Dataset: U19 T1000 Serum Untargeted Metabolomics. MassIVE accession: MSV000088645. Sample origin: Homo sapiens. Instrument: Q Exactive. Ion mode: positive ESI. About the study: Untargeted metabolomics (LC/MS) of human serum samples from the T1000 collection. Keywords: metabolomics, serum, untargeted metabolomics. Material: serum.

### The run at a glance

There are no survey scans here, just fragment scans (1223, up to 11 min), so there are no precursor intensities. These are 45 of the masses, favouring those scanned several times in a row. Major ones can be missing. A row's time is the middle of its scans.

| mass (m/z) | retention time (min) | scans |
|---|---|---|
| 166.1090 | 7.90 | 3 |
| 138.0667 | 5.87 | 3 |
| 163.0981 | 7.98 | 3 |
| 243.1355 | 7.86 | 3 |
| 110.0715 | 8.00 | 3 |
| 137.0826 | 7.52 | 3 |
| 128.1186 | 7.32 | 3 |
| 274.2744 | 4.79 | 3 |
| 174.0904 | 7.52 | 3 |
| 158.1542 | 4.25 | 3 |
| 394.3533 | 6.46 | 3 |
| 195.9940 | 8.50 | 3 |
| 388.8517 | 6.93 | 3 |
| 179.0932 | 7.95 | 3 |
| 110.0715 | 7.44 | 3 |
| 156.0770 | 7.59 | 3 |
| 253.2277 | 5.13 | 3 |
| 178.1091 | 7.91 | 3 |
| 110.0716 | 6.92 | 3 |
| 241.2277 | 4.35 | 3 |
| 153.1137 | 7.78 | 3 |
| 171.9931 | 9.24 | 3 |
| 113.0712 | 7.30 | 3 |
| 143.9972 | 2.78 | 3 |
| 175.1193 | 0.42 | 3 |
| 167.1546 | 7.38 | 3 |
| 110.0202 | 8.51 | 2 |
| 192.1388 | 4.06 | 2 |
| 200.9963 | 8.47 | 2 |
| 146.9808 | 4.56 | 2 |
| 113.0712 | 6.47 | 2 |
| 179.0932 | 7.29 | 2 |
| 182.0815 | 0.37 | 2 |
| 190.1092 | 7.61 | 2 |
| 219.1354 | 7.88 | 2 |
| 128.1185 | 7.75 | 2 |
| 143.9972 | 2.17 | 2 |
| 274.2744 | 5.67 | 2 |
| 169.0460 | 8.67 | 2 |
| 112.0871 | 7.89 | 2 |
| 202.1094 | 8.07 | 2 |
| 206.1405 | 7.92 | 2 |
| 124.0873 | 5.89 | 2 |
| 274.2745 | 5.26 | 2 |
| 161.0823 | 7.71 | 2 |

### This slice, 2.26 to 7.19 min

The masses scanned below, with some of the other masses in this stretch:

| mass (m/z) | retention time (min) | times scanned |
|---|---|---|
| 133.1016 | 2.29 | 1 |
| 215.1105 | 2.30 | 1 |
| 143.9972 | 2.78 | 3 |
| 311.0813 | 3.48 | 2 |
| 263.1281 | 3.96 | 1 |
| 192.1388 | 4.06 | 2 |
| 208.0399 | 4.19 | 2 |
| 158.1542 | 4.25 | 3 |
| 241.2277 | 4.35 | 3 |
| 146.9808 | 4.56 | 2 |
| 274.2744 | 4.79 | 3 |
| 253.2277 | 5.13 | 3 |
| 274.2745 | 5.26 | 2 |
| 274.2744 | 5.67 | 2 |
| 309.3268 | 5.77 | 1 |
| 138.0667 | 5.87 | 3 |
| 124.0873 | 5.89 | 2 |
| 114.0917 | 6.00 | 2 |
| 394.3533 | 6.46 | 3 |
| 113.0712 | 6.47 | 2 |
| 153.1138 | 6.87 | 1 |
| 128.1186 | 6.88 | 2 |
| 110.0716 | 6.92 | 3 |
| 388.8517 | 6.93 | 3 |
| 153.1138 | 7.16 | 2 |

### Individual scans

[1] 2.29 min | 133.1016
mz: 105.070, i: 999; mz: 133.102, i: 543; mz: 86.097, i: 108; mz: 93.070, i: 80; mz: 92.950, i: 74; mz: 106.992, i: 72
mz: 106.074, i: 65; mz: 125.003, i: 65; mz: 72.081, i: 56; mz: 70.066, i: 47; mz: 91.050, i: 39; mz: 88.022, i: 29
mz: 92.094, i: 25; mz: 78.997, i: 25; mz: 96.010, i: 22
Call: Losses from the precursor: C2H4 to 105.070. By mass alone: 105.070 C8H9+, 93.070 C7H9+.

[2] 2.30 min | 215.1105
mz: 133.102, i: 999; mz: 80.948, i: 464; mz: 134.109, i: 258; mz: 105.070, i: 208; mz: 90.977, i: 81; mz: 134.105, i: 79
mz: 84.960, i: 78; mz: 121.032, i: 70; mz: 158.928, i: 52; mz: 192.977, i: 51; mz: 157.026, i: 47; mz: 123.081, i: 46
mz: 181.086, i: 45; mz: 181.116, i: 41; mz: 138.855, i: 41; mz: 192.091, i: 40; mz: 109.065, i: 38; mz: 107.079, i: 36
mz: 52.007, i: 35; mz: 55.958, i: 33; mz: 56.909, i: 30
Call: Unassigned.

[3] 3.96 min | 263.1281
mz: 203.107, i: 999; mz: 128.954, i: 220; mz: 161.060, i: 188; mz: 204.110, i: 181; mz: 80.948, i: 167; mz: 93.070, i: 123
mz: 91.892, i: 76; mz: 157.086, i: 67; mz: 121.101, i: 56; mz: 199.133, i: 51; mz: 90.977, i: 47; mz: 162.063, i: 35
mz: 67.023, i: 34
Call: Best ion formula, uncertain: C15H19O4+. The call may need more than this one scan.
Peaks:
m/z 93.070 C7H9+
m/z 121.101 C9H13+
m/z 157.086 C8H13O3+
m/z 161.060 C10H9O2+
m/z 203.107 C13H15O2+ loss of C2H4O2

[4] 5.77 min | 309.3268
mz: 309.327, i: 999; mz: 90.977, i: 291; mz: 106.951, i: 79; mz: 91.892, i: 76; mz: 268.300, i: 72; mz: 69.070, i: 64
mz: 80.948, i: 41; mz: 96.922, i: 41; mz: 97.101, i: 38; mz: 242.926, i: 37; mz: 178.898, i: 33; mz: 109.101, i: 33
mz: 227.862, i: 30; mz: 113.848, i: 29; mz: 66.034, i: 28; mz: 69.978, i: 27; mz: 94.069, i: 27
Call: By mass alone: 109.101 C8H13+, 97.101 C7H13+, 69.070 C5H9+, 66.034 C4H4N+.

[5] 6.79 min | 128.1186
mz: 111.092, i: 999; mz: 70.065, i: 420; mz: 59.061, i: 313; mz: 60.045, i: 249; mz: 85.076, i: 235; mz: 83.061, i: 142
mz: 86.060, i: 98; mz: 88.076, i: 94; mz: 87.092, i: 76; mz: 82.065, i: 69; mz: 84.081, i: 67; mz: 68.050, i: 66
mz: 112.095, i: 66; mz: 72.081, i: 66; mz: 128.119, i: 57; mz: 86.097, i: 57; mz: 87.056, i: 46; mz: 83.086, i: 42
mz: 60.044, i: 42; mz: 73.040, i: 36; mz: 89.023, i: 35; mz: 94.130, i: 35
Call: Composition C6H14N3+; not identified further.
Chance of each structure for C6H13N3 [M+H]+:
2-(2-methyl-4,5-dihydroimidazol-1-yl)ethanamine, CC1=NCCN1CCN: 0.10
not listed: 0.90
Peaks:
m/z 59.061 C2H7N2+ loss of C4H7N
m/z 68.050 C4H6N+ loss of C2H8N2
m/z 70.065 C4H8N+ loss of C2H6N2
m/z 72.081 C4H10N+ loss of C2H4N2
m/z 82.065 C5H8N+ loss of CH6N2
m/z 83.061 C4H7N2+ loss of C2H7N
m/z 84.081 C5H10N+ loss of CH4N2
m/z 85.076 C4H9N2+ loss of C2H5N
m/z 86.097 C5H12N+ loss of CH2N2
m/z 87.092 C4H11N2+ loss of C2H3N
m/z 111.092 C6H11N2+ loss of NH3
m/z 128.119 C6H14N3+ (precursor)

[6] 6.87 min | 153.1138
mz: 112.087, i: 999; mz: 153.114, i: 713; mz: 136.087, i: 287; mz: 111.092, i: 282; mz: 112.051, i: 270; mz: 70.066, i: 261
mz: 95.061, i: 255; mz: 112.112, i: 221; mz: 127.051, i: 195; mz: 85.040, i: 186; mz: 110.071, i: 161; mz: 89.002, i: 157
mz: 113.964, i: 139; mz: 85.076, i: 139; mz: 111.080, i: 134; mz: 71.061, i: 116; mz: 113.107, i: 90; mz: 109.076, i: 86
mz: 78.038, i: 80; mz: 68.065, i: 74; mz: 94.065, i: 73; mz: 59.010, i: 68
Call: Composition C7H13N4+; not identified further.
Peaks:
m/z 70.066 C4H8N+ loss of C3H5N3
m/z 71.061 C3H7N2+ loss of C4H6N2
m/z 85.076 C4H9N2+ loss of C3H4N2
m/z 94.065 C6H8N+ loss of CH5N3
m/z 95.061 C5H7N2+ loss of C2H6N2
m/z 109.076 C6H9N2+ loss of CH4N2
m/z 110.071 C5H8N3+ loss of C2H5N
m/z 111.092 C6H11N2+ loss of CH2N2
m/z 112.087 C5H10N3+ loss of C2H3N
m/z 113.107 C6H13N2+ loss of CN2
m/z 136.087 C7H10N3+ loss of NH3
m/z 153.114 C7H13N4+ (precursor)

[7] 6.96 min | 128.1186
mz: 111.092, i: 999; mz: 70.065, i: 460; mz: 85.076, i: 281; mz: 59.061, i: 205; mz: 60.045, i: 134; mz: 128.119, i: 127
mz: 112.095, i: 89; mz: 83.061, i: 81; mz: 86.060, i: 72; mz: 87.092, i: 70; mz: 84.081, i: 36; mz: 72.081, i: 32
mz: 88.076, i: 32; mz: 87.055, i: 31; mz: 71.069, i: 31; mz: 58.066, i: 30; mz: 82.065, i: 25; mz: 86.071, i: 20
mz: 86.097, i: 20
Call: Composition C6H14N3+; not identified further.
Chance of each structure for C6H13N3 [M+H]+:
2-(2-methyl-4,5-dihydroimidazol-1-yl)ethanamine, CC1=NCCN1CCN: 0.10
not listed: 0.90
Peaks:
m/z 59.061 C2H7N2+ loss of C4H7N
m/z 70.065 C4H8N+ loss of C2H6N2
m/z 83.061 C4H7N2+ loss of C2H7N
m/z 85.076 C4H9N2+ loss of C2H5N
m/z 87.092 C4H11N2+ loss of C2H3N
m/z 111.092 C6H11N2+ loss of NH3
m/z 128.119 C6H14N3+ (precursor)

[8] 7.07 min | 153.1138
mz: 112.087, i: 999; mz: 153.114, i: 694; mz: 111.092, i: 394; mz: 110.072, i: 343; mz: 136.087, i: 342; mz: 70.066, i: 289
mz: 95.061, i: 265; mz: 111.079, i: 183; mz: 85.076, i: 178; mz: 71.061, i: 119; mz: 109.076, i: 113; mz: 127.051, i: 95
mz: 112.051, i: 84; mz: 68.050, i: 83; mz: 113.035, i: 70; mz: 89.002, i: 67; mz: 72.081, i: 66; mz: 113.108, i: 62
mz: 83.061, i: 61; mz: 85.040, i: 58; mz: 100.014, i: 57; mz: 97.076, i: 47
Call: Composition C7H13N4+; not identified further.
Peaks:
m/z 68.050 C4H6N+ loss of C3H7N3
m/z 70.066 C4H8N+ loss of C3H5N3
m/z 71.061 C3H7N2+ loss of C4H6N2
m/z 72.081 C4H10N+ loss of C3H3N3
m/z 83.061 C4H7N2+ loss of C3H6N2
m/z 85.076 C4H9N2+ loss of C3H4N2
m/z 95.061 C5H7N2+ loss of C2H6N2
m/z 97.076 C5H9N2+ loss of C2H4N2
m/z 109.076 C6H9N2+ loss of CH4N2
m/z 110.072 C5H8N3+ loss of C2H5N
m/z 111.092 C6H11N2+ loss of CH2N2
m/z 112.087 C5H10N3+ loss of C2H3N
m/z 113.108 C6H13N2+ loss of CN2
m/z 136.087 C7H10N3+ loss of NH3
m/z 153.114 C7H13N4+ (precursor)

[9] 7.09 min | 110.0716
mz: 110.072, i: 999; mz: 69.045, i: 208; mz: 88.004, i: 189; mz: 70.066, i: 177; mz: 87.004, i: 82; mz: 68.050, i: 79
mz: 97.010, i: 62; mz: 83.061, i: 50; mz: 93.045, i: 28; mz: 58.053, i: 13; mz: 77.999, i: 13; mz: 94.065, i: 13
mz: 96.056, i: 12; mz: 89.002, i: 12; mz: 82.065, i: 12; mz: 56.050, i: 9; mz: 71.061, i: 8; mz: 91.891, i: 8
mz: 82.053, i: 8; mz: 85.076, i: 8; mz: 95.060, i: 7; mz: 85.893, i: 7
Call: Composition C5H8N3+; not identified further.
Peaks:
m/z 56.050 C3H6N+ loss of C2H2N2
m/z 68.050 C4H6N+ loss of CH2N2
m/z 69.045 C3H5N2+ loss of C2H3N
m/z 70.066 C4H8N+ loss of CN2
m/z 71.061 C3H7N2+ loss of C2HN
m/z 83.061 C4H7N2+ loss of HCN
m/z 93.045 C5H5N2+ loss of NH3
m/z 96.056 C4H6N3+ loss of CH2
m/z 110.072 C5H8N3+ (precursor)

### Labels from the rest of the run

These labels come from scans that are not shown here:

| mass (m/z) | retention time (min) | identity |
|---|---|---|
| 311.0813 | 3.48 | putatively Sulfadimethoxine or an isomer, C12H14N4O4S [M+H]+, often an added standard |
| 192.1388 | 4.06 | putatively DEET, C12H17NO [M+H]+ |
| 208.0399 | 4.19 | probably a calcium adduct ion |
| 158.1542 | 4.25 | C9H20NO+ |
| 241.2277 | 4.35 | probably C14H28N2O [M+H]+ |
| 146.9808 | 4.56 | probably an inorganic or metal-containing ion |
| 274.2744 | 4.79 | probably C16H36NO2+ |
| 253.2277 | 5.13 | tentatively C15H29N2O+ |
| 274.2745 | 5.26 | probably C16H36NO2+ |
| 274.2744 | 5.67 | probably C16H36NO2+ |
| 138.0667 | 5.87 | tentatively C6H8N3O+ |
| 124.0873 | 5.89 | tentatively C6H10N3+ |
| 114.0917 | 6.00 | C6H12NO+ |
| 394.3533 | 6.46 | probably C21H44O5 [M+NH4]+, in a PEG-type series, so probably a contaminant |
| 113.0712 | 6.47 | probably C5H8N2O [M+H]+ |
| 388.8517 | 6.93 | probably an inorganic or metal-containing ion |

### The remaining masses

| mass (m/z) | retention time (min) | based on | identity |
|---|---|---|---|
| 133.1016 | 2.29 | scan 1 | no label |
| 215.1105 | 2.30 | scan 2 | no label |
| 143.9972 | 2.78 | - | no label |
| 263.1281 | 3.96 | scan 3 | tentatively C15H19O4+ |
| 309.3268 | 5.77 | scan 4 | no label |
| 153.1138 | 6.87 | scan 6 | C7H13N4+ |
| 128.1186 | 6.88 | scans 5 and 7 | C6H14N3+ |
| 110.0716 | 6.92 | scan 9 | C5H8N3+ |
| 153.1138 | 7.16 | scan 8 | C7H13N4+ |